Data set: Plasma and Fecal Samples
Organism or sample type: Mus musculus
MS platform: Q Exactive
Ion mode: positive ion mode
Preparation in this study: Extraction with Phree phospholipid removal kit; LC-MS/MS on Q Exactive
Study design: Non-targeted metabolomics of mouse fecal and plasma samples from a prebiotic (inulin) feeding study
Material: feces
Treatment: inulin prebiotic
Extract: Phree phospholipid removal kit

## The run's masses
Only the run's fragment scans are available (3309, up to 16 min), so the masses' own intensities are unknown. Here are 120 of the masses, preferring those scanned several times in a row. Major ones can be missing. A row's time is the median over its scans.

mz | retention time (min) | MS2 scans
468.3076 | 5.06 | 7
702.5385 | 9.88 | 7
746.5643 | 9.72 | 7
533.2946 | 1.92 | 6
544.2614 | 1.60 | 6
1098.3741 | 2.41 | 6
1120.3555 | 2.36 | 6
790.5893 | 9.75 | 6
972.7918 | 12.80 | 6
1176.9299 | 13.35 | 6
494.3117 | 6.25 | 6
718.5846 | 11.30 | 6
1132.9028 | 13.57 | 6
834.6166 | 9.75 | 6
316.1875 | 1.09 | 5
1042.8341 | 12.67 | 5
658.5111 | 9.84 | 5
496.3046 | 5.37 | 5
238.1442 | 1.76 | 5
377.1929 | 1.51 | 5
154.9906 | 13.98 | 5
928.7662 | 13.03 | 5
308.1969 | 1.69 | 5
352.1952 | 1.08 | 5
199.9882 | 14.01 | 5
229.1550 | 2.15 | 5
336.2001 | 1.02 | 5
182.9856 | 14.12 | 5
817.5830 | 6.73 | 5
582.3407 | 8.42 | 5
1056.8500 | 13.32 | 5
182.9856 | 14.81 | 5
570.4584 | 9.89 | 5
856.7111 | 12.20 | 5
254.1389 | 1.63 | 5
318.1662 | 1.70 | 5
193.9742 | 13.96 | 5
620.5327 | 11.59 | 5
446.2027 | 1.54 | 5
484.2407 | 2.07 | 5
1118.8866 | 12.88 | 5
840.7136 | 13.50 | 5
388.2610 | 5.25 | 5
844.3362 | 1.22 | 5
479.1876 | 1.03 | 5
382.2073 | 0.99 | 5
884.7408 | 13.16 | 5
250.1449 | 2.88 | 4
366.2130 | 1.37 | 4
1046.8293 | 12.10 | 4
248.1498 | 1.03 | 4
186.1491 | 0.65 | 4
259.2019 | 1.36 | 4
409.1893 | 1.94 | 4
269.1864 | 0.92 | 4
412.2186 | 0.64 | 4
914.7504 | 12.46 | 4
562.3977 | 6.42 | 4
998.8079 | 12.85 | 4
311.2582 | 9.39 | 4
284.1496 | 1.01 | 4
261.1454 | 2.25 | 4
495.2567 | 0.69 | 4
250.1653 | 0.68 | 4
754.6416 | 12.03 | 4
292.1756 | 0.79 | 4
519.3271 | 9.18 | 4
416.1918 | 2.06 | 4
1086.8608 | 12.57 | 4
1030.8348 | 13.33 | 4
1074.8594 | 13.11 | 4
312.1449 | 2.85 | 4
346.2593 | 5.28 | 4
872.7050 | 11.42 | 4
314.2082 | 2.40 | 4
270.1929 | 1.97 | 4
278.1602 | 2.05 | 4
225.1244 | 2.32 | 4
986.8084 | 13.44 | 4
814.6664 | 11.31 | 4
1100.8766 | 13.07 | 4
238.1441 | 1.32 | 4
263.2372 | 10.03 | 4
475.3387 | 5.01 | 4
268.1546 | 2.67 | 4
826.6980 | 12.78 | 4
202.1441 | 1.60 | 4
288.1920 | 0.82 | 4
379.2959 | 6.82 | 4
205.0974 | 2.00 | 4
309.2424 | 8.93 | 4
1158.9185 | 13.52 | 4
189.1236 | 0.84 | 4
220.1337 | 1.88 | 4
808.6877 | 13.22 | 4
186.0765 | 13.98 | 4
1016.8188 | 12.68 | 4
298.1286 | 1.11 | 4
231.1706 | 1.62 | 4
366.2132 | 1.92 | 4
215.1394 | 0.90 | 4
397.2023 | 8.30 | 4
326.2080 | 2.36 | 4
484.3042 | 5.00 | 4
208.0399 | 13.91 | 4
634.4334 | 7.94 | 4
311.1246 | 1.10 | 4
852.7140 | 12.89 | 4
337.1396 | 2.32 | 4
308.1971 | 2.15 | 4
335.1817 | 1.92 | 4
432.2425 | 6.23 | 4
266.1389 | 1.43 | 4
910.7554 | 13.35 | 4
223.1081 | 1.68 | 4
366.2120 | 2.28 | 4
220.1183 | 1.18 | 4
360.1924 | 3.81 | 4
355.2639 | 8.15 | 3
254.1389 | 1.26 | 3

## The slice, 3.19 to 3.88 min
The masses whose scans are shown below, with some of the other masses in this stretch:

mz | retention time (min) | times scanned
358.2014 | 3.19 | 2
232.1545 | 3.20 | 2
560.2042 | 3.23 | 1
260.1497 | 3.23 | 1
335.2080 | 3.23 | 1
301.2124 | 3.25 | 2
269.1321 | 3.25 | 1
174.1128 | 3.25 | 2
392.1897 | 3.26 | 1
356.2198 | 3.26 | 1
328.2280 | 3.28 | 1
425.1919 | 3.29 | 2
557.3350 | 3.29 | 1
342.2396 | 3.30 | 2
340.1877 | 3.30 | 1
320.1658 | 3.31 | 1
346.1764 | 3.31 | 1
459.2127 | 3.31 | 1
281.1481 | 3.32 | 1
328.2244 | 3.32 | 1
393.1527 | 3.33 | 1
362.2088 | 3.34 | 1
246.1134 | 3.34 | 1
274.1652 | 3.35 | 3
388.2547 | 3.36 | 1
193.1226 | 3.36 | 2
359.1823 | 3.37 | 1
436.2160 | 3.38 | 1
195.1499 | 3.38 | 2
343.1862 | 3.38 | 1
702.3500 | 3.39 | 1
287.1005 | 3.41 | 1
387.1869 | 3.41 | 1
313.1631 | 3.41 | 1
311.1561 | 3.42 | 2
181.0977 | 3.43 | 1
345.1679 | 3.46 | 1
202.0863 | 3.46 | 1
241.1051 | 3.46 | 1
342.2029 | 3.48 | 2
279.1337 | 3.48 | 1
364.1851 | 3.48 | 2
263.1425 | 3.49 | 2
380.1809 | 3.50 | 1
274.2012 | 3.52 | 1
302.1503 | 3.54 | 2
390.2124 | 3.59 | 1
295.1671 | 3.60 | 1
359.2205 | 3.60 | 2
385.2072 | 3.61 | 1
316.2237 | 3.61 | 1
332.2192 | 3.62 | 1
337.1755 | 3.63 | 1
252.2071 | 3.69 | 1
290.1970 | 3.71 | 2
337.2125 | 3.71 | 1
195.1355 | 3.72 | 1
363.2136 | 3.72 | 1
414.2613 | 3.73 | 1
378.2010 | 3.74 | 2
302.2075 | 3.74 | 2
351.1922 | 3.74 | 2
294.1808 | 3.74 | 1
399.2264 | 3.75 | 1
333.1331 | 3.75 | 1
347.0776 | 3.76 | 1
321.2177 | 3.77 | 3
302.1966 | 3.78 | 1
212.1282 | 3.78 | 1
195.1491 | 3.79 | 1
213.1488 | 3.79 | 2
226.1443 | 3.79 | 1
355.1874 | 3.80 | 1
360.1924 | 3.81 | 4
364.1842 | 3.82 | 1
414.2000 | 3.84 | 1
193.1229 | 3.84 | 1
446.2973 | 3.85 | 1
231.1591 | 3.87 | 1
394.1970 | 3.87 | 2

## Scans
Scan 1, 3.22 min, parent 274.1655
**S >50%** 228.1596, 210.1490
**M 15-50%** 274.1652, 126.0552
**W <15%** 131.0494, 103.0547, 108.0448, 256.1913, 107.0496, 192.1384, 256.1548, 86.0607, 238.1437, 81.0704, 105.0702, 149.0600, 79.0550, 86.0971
Ion C13H24NO5+, likely [M+H]+ of C13H23NO5; structure open. Class: Carboxylic acids and derivatives.
Peak formulas, by exact mass: 274.1652: C13H24NO5+ precursor | 256.1548: C13H22NO4+ loss of H2O | 228.1596: C12H22NO3+ loss of CH2O2 | 210.1490: C12H20NO2+ loss of CH2O2 + H2O | 192.1384: C12H18NO+ | 131.0494: C9H7O+ | 126.0552: C6H8NO2+ loss of C7H16O3 | 108.0448: C6H6NO+ | 107.0496: C7H7O+ | 103.0547: C8H7+

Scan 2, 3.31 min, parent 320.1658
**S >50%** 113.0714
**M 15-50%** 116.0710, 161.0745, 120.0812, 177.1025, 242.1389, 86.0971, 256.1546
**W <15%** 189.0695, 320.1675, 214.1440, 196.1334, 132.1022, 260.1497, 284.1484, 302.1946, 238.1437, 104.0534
Ion C13H26N3O4S+, likely [M+H]+ of C13H25N3O4S; structure open. Class: Carboxylic acids and derivatives.
Structure candidates for C13H25N3O4S [M+H]+, most likely first: Gly-Met-Leu, CSCCC(NC(=O)CN)C(=O)NC(CC(C)C)C(=O)O 8% | Gly-Met-Ile, CCC(C)C(NC(=O)C(CCSC)NC(=O)CN)C(=O)O 5% | not listed 87%
Peak formulas, by exact mass: 320.1675: C13H26N3O4S+ precursor | 256.1546: C13H22NO4+ loss of H4N2S | 242.1389: C12H20NO4+ loss of CH6N2S | 238.1437: C13H20NO3+ | 214.1440: C11H20NO3+ loss of C2H6N2OS | 196.1334: C11H18NO2+ loss of C2H8N2O2S | 189.0695: C7H13N2O2S+ loss of C6H13NO2 | 177.1025: C10H13N2O+ | 161.0745: C6H13N2OS+ loss of C7H13NO3 | 132.1022: C6H14NO2+ loss of C7H12N2O2S | 120.0812: C8H10N+ | 116.0710: C5H10NO2+ | 113.0714: C5H9N2O+ | 104.0534: C4H10NS+ | 86.0971: C5H12N+

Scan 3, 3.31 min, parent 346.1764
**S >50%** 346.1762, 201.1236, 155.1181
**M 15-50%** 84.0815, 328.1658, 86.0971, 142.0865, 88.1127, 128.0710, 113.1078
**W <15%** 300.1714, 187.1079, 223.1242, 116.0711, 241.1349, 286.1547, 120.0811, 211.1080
Ion formula probably C18H24N3O4+.
Structure candidates for C18H23N3O4 [M+H]+, most likely first: CC(=O)NC(CCCCNCC(=O)c1c[nH]c2ccccc12)C(=O)O (in silico) 16% | not listed 84%
Peak formulas, by exact mass: 346.1762: C18H24N3O4+ precursor | 328.1658: C18H22N3O3+ loss of H2O | 300.1714: C17H22N3O2+ loss of CH2O2 | 286.1547: C16H20N3O2+ loss of C2H4O2 | 241.1349: C15H17N2O+ loss of C3H7NO3 | 223.1242: C15H15N2+ loss of C3H9NO4 | 211.1080: C10H15N2O3+ loss of C8H9NO | 201.1236: C9H17N2O3+ loss of C9H7NO | 187.1079: C8H15N2O3+ loss of C10H9NO | 155.1181: C8H15N2O+ loss of C10H9NO3 | 142.0865: C7H12NO2+ | 128.0710: C6H10NO2+ | 120.0811: C8H10N+ | 116.0711: C5H10NO2+ | 113.1078: C6H13N2+ | 88.1127: C5H14N+ | 86.0971: C5H12N+ | 84.0815: C5H10N+

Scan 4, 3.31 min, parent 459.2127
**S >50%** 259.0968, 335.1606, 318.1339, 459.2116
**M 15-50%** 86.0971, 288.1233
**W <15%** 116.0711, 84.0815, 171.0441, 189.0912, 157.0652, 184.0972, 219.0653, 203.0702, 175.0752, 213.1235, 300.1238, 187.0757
Ion C24H31N2O7+, likely [M+H]+ of C24H30N2O7; structure open.
Peak formulas, by exact mass: 459.2116: C24H31N2O7+ precursor | 335.1606: C17H23N2O5+ loss of C7H8O2 | 318.1339: C17H20NO5+ loss of C7H11NO2 | 300.1238: C17H18NO4+ loss of C7H13NO3 | 288.1233: C16H18NO4+ loss of C8H13NO3 | 259.0968: C15H15O4+ | 219.0653: C12H11O4+ | 213.1235: C10H17N2O3+ | 203.0702: C12H11O3+ | 189.0912: C12H13O2+ | 187.0757: C12H11O2+ | 184.0972: C9H14NO3+ | 175.0752: C11H11O2+ | 171.0441: C11H7O2+ | 157.0652: C11H9O+ | 116.0711: C5H10NO2+ | 86.0971: C5H12N+ | 84.0815: C5H10N+

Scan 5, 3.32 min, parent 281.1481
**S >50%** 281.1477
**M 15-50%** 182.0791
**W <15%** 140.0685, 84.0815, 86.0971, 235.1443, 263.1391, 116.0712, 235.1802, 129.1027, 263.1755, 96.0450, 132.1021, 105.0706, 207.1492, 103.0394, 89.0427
Ion formula probably C12H22N2NaO4+. Class: Carboxylic acids and derivatives.
Peak formulas, by exact mass: 281.1477: C12H22N2NaO4+ precursor | 182.0791: C7H13NNaO3+ loss of C5H9NO | 140.0685: C5H11NNaO2+ loss of C7H11NO2 | 129.1027: C6H13N2O+ loss of C6H9NaO3 | 116.0712: C5H10NO2+ loss of C7H12NNaO2 | 86.0971: C5H12N+ loss of C7H10NNaO4 | 84.0815: C5H10N+ loss of C7H12NNaO4

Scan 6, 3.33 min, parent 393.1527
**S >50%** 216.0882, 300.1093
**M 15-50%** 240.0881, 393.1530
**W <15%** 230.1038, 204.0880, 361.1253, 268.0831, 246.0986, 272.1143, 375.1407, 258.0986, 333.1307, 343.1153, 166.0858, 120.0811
[M+H]+ of C16H20N6O6; best candidate, uncertain: COC(=O)NC(C(=O)OC)C(O)Cc1c(C)nc2n(C)c3nc[nH]c3c(=O)n12. Class: Carboxylic acids and derivatives.
Structure candidates for C16H20N6O6 [M+H]+, most likely first: COC(=O)NC(C(=O)OC)C(O)Cc1c(C)nc2n(C)c3nc[nH]c3c(=O)n12 67% | COC(=O)NC(CC(O)c1c(C)nc2n(C)c3nc[nH]c3c(=O)n12)C(=O)OC (in silico) 3% | not listed 30%
Peak formulas, by exact mass: 393.1530: C16H21N6O6+ precursor | 375.1407: C16H19N6O5+ loss of H2O | 361.1253: C15H17N6O5+ loss of CH4O | 300.1093: C14H14N5O3+ loss of C2H7NO3 | 216.0882: C10H10N5O+ loss of C6H11NO5

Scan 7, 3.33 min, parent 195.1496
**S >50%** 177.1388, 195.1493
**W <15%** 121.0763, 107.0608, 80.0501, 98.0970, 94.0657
Composition C11H19N2O+; not identified further. Class: Pyridines and derivatives.
Peak formulas, by exact mass: 195.1493: C11H19N2O+ precursor | 177.1388: C11H17N2+ loss of H2O | 121.0763: C7H9N2+ loss of C4H10O | 107.0608: C6H7N2+ loss of C5H12O | 80.0501: C5H6N+ loss of C6H13NO

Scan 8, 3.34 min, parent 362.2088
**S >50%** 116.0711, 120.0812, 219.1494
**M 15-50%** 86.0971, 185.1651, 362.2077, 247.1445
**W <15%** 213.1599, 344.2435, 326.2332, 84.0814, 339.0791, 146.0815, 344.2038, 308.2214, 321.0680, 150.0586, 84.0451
[M+H]+ of C19H27N3O4; a weak lead is Phe-Val-Pro, CC(C)C(NC(=O)C(N)Cc1ccccc1)C(=O)N1CCCC1C(=O)O or something close to it. Class: Carboxylic acids and derivatives.
Structure candidates for C19H27N3O4 [M+H]+, most likely first: Phe-Val-Pro, CC(C)C(NC(=O)C(N)Cc1ccccc1)C(=O)N1CCCC1C(=O)O 9% | Val-Phe-Pro, CC(C)C(N)C(=O)NC(Cc1ccccc1)C(=O)N1CCCC1C(=O)O 7% | not listed 84%
Peak formulas, by exact mass: 362.2077: C19H28N3O4+ precursor | 247.1445: C14H19N2O2+ loss of C5H9NO2 | 219.1494: C13H19N2O+ loss of C6H9NO3 | 213.1599: C11H21N2O2+ loss of C8H7NO2 | 185.1651: C10H21N2O+ loss of C9H7NO3 | 146.0815: C6H12NO3+ | 120.0812: C8H10N+ | 116.0711: C5H10NO2+ | 86.0971: C5H12N+ | 84.0814: C5H10N+

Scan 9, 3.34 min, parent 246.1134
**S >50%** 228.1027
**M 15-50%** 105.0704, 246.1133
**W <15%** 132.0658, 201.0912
Composition C14H16NO3+; not identified further.
Peak formulas, by exact mass: 246.1133: C14H16NO3+ precursor | 228.1027: C14H14NO2+ loss of H2O | 105.0704: C8H9+ loss of C6H7NO3

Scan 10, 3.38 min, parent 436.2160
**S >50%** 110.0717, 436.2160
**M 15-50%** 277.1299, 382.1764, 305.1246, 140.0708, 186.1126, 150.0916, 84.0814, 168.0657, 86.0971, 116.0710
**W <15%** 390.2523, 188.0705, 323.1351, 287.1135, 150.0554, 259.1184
Fragments with one fitting formula: 150.0916 C9H12NO+, 140.0708 C7H10NO2+, 116.0710 C5H10NO2+, 110.0717 C5H8N3+, 86.0971 C5H12N+, 84.0814 C5H10N+. Formula: undetermined. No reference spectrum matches.

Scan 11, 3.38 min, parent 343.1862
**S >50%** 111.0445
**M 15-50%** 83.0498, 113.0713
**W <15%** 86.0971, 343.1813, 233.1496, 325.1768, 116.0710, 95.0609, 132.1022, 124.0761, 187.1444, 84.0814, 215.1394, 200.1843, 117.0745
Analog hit: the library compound | CC(C)C(NC(=O)CNCc1ccc(CO)o1)C(=O)O | [M+H]+ | delta +58.0419 | +C3H6O. Ion C16H27N2O6+, neutral C16H26N2O6. The formula is firmer than the structure.
Peak formulas, by exact mass: 325.1768: C16H25N2O5+ loss of H2O | 233.1496: C10H21N2O4+ loss of C6H6O2 | 215.1394: C10H19N2O3+ loss of C6H8O3 | 187.1444: C9H19N2O2+ loss of C7H8O4 | 111.0445: C6H7O2+ | 83.0498: C5H7O+

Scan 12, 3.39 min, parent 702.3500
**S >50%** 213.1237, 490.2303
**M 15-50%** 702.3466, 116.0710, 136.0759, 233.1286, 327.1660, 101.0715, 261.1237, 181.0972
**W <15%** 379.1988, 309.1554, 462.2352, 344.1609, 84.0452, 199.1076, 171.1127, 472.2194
Candidate ion formulas, none certain: C41H47F3N3O4+ 0.84. If right, neutral C41H46F3N3O4, [M+H]+. If C41H47F3N3O4+: fragments: 472.2194 C29H28F2N3O+, 344.1609 C18H22N3O4+, 261.1237 C14H17N2O3+, 233.1286 C13H17N2O2+, 213.1237 C10H17N2O3+, 199.1076 C9H15N2O3+, 181.0972 C9H13N2O2+, 171.1127 C8H15N2O2+, 136.0759 C8H10NO+, 116.0710 C5H10NO2+, 101.0715 C4H9N2O+, 84.0452 C4H6NO+. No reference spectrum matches.

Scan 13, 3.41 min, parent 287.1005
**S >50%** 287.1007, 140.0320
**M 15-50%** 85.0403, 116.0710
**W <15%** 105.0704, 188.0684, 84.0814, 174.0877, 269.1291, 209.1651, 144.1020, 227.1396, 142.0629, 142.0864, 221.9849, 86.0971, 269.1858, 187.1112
Ion formula probably C13H16N2NaO4+.
Peak formulas, by exact mass: 287.1007: C13H16N2NaO4+ precursor | 188.0684: C9H11NNaO2+ loss of C4H5NO2 | 144.1020: C7H14NO2+ loss of C6H2NNaO2 | 142.0864: C7H12NO2+ loss of C6H4NNaO2 | 142.0629: C8H9NNa+ loss of C5H7NO4 | 140.0320: C4H7NNaO3+ loss of C9H9NO | 116.0710: C5H10NO2+ loss of C8H6NNaO2 | 105.0704: C8H9+ loss of C5H7N2NaO4 | 86.0971: C5H12N+ | 85.0403: C3H5N2O+ | 84.0814: C5H10N+

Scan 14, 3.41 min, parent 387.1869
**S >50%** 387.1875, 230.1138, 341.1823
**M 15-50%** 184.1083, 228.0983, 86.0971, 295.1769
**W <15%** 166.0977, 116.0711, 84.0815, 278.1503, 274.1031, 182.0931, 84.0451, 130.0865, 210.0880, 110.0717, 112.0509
Ion formula probably C16H27N4O7+.
Peak formulas, by exact mass: 387.1875: C16H27N4O7+ precursor | 341.1823: C15H25N4O5+ loss of CH2O2 | 278.1503: C14H20N3O3+ loss of C2H7NO4 | 274.1031: C10H16N3O6+ loss of C6H11NO | 230.1138: C9H16N3O4+ loss of C7H11NO3 | 228.0983: C9H14N3O4+ loss of C7H13NO3 | 184.1083: C8H14N3O2+ | 166.0977: C8H12N3O+ | 116.0711: C5H10NO2+ | 86.0971: C5H12N+ | 84.0815: C5H10N+

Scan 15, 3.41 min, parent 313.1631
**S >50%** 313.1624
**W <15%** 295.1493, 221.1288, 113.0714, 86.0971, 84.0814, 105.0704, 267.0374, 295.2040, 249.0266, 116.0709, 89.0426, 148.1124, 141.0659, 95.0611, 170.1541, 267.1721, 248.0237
Fragments with one fitting formula: 148.1124 C10H14N+, 141.0659 C6H9N2O2+, 116.0709 C5H10NO2+, 113.0714 C5H9N2O+, 105.0704 C8H9+, 95.0611 C5H7N2+, 86.0971 C5H12N+, 84.0814 C5H10N+. Formula: undetermined. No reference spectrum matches.

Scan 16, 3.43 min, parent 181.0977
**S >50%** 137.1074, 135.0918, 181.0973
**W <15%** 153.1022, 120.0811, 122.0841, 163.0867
Composition C9H13N2O2+; not identified further.
Peak formulas, by exact mass: 181.0973: C9H13N2O2+ precursor | 153.1022: C8H13N2O+ loss of CO | 137.1074: C8H13N2+ loss of CO2 | 135.0918: C8H11N2+ loss of CH2O2

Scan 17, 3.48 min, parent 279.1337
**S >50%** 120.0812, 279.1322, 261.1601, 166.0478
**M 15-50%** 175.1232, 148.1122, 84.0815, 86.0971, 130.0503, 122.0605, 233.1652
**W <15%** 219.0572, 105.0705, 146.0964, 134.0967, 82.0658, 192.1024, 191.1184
Fragments with one fitting formula: 148.1122 C10H14N+, 146.0964 C10H12N+, 134.0967 C9H12N+, 130.0503 C5H8NO3+, 122.0605 C7H8NO+, 120.0812 C8H10N+, 105.0705 C8H9+, 86.0971 C5H12N+, 84.0815 C5H10N+, 82.0658 C5H8N+. Formula: undetermined. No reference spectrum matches.

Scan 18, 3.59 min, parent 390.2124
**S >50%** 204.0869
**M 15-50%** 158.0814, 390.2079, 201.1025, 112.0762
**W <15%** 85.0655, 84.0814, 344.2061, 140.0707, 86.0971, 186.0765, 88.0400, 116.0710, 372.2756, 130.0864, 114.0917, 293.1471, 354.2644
Composition C18H32NO8+; not identified further. Class: Carboxylic acids and derivatives.
Peak formulas, by exact mass: 344.2061: C17H30NO6+ loss of CH2O2 | 204.0869: C8H14NO5+ loss of C10H18O3 | 186.0765: C8H12NO4+ | 158.0814: C7H12NO3+ | 140.0707: C7H10NO2+ | 112.0762: C6H10NO+ | 86.0971: C5H12N+ | 85.0655: C5H9O+ | 84.0814: C5H10N+

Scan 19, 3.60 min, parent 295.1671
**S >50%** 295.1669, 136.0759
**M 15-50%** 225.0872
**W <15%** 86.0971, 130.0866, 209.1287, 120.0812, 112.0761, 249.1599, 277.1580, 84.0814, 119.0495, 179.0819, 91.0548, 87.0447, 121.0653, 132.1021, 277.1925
C15H22N2O4, [M+H]+: H-Tyr-Leu-OH or an isomer (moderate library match). CC(C)CC(NC(=O)C(N)Cc1ccc(O)cc1)C(=O)O Ambiguous: H-Tyr-Ile-OH (CCC(C)C(NC(=O)C(N)Cc1ccc(O)cc1)C(=O)O) fits too. Belongs to Carboxylic acids and derivatives.
Peak formulas, by exact mass: 295.1669: C15H23N2O4+ precursor | 249.1599: C14H21N2O2+ loss of CH2O2 | 136.0759: C8H10NO+ loss of C7H13NO3 | 132.1021: C6H14NO2+ loss of C9H9NO2 | 130.0866: C6H12NO2+ loss of C9H11NO2 | 121.0653: C8H9O+ loss of C7H14N2O3 | 120.0812: C8H10N+ loss of C7H13NO4 | 119.0495: C8H7O+ loss of C7H16N2O3 | 91.0548: C7H7+ | 86.0971: C5H12N+ | 84.0814: C5H10N+

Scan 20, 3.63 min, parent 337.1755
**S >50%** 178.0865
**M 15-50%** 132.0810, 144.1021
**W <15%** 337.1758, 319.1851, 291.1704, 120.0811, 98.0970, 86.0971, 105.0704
Ion C17H25N2O5+, likely [M+H]+ of C17H24N2O5; structure open. Class: Carboxylic acids and derivatives.
Structure candidates for C17H24N2O5 [M+H]+, most likely first: CC(C)CC(NC(=O)C(Cc1ccccc1)NCC(=O)O)C(=O)O 49% | CC(C)CC(NC(=O)CNC(Cc1ccccc1)C(=O)O)C(=O)O (in silico) 5% | not listed 46%
Peak formulas, by exact mass: 337.1758: C17H25N2O5+ precursor | 291.1704: C16H23N2O3+ loss of CH2O2 | 178.0865: C10H12NO2+ loss of C7H13NO3 | 144.1021: C7H14NO2+ loss of C10H11NO3 | 132.0810: C9H10N+ | 120.0811: C8H10N+ | 98.0970: C6H12N+

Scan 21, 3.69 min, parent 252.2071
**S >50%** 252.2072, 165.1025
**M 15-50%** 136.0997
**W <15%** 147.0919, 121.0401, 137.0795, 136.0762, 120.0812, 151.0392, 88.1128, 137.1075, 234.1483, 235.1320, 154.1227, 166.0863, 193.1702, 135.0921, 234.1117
Candidate ion formulas, none certain: C14H26N3O+ 0.82. If right, neutral C14H25N3O, [M+H]+. If C14H26N3O+: assigned ions: 165.1025 C9H13N2O+, 137.1075 C8H13N2+, 136.0762 C8H10NO+, 121.0401 C6H5N2O+, 120.0812 C8H10N+, 88.1128 C5H14N+. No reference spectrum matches.

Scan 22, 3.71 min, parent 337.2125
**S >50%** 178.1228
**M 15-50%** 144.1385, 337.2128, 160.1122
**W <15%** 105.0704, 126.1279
Ion C18H29N2O4+, likely [M+H]+ of C18H28N2O4; structure open.
Peak formulas, by exact mass: 337.2128: C18H29N2O4+ precursor | 178.1228: C11H16NO+ loss of C7H13NO3 | 160.1122: C11H14N+ loss of C7H15NO4 | 144.1385: C8H18NO+ loss of C10H11NO3

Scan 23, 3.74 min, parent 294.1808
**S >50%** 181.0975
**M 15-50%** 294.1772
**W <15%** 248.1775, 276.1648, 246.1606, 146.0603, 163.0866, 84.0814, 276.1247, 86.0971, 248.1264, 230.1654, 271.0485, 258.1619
Ion C15H24N3O3+, likely [M+H]+ of C15H23N3O3; structure open. Class: Carboxylic acids and derivatives.
Peak formulas, by exact mass: 246.1606: C14H20N3O+ loss of CH4O2 | 181.0975: C9H13N2O2+ loss of C6H11NO | 163.0866: C9H11N2O+ loss of C6H13NO2 | 146.0603: C9H8NO+ loss of C6H16N2O2

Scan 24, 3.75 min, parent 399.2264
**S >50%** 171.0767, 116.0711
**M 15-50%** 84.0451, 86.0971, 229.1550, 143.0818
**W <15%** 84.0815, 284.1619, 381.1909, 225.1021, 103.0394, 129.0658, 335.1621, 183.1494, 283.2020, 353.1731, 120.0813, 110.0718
Fragments with one fitting formula: 171.0767 C7H11N2O3+, 143.0818 C6H11N2O2+, 116.0711 C5H10NO2+, 86.0971 C5H12N+, 84.0815 C5H10N+, 84.0451 C4H6NO+. Formula: undetermined. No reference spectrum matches.

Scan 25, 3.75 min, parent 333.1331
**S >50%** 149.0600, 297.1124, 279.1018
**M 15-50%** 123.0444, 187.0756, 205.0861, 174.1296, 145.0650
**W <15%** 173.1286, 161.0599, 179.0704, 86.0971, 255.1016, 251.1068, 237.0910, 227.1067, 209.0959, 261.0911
Composition C18H21O6+; not identified further.
Peak formulas, by exact mass: 297.1124: C18H17O4+ loss of 2 H2O | 279.1018: C18H15O3+ loss of 3 H2O | 261.0911: C18H13O2+ | 255.1016: C16H15O3+ loss of C2H6O3 | 251.1068: C17H15O2+ | 237.0910: C16H13O2+ | 227.1067: C15H15O2+ loss of C3H6O4 | 209.0959: C15H13O+ loss of C3H8O5 | 205.0861: C12H13O3+ loss of C6H8O3 | 187.0756: C12H11O2+ loss of C6H10O4 | 179.0704: C10H11O3+ loss of C8H10O3 | 161.0599: C10H9O2+ loss of C8H12O4 | 149.0600: C9H9O2+ loss of C9H12O4 | 145.0650: C10H9O+ loss of C8H12O5 | 123.0444: C7H7O2+

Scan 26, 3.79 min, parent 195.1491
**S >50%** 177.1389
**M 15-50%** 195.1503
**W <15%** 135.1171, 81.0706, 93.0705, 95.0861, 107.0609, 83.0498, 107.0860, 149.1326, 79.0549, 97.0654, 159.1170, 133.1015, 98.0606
Ion formula probably C11H19N2O+.
Peak formulas, by exact mass: 195.1503: C11H19N2O+ precursor | 177.1389: C11H17N2+ loss of H2O | 135.1171: C10H15+ loss of CH4N2O | 107.0609: C6H7N2+ loss of C5H12O | 95.0861: C7H11+ loss of C4H8N2O | 93.0705: C7H9+ loss of C4H10N2O | 83.0498: C5H7O+ loss of C6H12N2 | 81.0706: C6H9+ loss of C5H10N2O

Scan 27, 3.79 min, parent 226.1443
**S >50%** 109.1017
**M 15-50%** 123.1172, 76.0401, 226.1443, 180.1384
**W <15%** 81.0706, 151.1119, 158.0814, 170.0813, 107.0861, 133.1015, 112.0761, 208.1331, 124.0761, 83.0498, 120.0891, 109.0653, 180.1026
Composition C12H20NO3+; not identified further. Class: Carboxylic acids and derivatives.
Peak formulas, by exact mass: 226.1443: C12H20NO3+ precursor | 208.1331: C12H18NO2+ loss of H2O | 180.1384: C11H18NO+ loss of CH2O2 | 170.0813: C8H12NO3+ loss of C4H8 | 158.0814: C7H12NO3+ loss of C5H8 | 151.1119: C10H15O+ loss of C2H5NO2 | 133.1015: C10H13+ loss of C2H7NO3 | 124.0761: C7H10NO+ loss of C5H10O2 | 123.1172: C9H15+ loss of C3H5NO3 | 112.0761: C6H10NO+ loss of C6H10O2 | 109.1017: C8H13+ loss of C4H7NO3 | 107.0861: C8H11+ loss of C4H9NO3 | 81.0706: C6H9+ loss of C6H11NO3 | 76.0401: C2H6NO2+ loss of C10H14O

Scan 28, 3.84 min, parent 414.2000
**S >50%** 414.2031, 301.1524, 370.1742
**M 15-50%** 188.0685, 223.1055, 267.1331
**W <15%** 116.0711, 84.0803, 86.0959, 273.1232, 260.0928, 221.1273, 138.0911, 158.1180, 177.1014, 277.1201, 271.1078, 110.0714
Fragments with one fitting formula: 116.0711 C5H10NO2+, 86.0959 C5H12N+, 84.0803 C5H10N+. Formula: undetermined. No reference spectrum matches.

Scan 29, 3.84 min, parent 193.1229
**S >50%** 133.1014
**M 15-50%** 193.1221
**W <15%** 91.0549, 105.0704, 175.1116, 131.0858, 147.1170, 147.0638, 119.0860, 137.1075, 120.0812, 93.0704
[M+H-H2O]+ of C12H18O3, probably Jasmonic acid, CCC=CCC1C(=O)CCC1CC(=O)O.
Structure candidates for C12H18O3 [M+H-H2O]+, most likely first: Jasmonic acid, CCC=CCC1C(=O)CCC1CC(=O)O 74% | not listed 26%
Peak formulas, by exact mass: 193.1221: C12H17O2+ precursor | 175.1116: C12H15O+ loss of H2O | 147.1170: C11H15+ loss of CH2O2 | 133.1014: C10H13+ loss of C2H4O2 | 131.0858: C10H11+ loss of C2H6O2 | 105.0704: C8H9+ loss of C4H8O2 | 91.0549: C7H7+ loss of C5H10O2

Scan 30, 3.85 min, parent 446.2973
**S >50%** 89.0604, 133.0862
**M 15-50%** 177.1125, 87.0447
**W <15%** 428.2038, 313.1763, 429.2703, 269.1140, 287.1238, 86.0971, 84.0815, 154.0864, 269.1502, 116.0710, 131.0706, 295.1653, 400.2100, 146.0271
Ion C19H44NO10+, likely [M+NH4]+ of C19H40O10; structure open. Class: Organooxygen compounds.
Structure candidates for C19H40O10 [M+NH4]+, most likely first: CC(O)COCCOCCOCCOCCOCCOCCOCCOCCO 27% | CC(CO)OCCOCCOCCOCCOCCOCCOCCOCCO (in silico) 9% | nonaethylene glycol monomethyl ether, COCCOCCOCCOCCOCCOCCOCCOCCOCCO 7% | OCCCOCCOCCOCCOCCOCCOCCOCCOCCO (in silico) 4% | not listed 53%
Peak formulas, by exact mass: 429.2703: C19H41O10+ loss of NH3 | 177.1125: C8H17O4+ | 154.0864: C8H12NO2+ | 133.0862: C6H13O3+ | 131.0706: C6H11O3+ | 89.0604: C4H9O2+ | 87.0447: C4H7O2+

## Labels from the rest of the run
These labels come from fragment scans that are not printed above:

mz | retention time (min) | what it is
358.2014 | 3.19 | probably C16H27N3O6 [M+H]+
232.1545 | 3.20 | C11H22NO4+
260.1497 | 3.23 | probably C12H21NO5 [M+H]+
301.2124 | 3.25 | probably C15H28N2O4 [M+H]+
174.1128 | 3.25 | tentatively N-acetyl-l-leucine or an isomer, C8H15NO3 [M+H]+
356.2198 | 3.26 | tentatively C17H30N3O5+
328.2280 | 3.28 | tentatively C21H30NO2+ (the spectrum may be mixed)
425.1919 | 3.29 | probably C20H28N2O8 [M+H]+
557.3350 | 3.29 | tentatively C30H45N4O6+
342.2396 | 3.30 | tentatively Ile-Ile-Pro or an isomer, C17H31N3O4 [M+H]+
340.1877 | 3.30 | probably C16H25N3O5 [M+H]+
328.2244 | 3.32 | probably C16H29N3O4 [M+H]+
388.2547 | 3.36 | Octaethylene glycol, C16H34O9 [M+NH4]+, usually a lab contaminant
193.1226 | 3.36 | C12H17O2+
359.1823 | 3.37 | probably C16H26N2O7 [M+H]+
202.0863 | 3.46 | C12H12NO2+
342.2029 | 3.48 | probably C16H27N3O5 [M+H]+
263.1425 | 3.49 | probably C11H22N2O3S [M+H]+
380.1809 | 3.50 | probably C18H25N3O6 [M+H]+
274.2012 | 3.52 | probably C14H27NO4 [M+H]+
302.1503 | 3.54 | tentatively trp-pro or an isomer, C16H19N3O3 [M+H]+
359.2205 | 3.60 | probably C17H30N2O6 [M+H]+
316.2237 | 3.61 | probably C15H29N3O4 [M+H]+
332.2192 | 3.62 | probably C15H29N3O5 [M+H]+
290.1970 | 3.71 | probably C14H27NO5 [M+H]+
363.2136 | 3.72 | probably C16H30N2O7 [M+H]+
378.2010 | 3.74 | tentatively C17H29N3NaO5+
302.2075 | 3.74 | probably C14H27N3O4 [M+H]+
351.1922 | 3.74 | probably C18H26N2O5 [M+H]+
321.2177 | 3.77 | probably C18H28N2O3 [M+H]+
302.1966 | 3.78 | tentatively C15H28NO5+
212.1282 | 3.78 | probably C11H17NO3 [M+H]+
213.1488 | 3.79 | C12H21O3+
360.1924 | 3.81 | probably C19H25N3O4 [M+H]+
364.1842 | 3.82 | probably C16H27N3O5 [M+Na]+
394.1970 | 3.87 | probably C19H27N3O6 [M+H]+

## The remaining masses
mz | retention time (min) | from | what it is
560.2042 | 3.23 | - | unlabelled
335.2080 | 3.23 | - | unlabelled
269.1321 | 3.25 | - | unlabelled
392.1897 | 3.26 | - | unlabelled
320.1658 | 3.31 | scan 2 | probably C13H25N3O4S [M+H]+
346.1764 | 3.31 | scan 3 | tentatively C18H24N3O4+
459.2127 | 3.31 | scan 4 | probably C24H30N2O7 [M+H]+
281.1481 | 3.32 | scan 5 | tentatively C12H22N2NaO4+
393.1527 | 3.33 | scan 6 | tentatively COC(=O)NC(C(=O)OC)C(O)Cc1c(C)nc2n(C)c3nc[nH]c3c(=O)n12, C16H20N6O6 [M+H]+
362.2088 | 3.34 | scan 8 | tentatively Phe-Val-Pro or an isomer, C19H27N3O4 [M+H]+
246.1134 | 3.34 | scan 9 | C14H16NO3+
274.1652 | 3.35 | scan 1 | probably C13H23NO5 [M+H]+
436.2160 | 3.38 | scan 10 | unlabelled
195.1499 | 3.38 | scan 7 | C11H19N2O+
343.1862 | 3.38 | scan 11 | probably C16H26N2O6 [M+H]+
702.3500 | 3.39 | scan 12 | unlabelled
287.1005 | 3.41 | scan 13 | tentatively C13H16N2NaO4+
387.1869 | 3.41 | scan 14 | tentatively C16H27N4O7+
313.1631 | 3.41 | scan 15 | unlabelled
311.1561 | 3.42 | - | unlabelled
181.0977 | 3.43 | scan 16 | C9H13N2O2+
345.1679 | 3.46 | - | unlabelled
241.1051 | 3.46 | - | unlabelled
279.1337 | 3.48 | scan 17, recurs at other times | unlabelled (perhaps background, or a peak's tail)
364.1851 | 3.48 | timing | probably [M+Na]+ of the molecule that gives 342.2029 (C16H27N3O5)
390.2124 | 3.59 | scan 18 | C18H32NO8+
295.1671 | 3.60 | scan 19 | tentatively H-Tyr-Leu-OH or an isomer, C15H22N2O4 [M+H]+
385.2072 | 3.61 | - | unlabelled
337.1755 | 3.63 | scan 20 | probably C17H24N2O5 [M+H]+
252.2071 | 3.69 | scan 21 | unlabelled
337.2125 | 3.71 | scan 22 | probably C18H28N2O4 [M+H]+
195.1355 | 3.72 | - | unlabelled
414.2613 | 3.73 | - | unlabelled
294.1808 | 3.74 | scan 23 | probably C15H23N3O3 [M+H]+
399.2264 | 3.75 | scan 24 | unlabelled
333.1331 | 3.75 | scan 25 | C18H21O6+
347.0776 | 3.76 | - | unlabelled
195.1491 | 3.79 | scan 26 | tentatively C11H19N2O+
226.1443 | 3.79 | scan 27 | C12H20NO3+
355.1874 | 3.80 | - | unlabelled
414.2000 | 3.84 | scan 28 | unlabelled
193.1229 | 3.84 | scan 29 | likely Jasmonic acid, C12H18O3 [M+H-H2O]+
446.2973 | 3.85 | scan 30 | probably C19H40O10 [M+NH4]+
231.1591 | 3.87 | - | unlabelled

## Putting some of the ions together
- At 3.48 min, 2 masses probably come from one molecule, C16H27N3O5: 342.2029 [M+H]+ and 364.1851 [M+Na]+.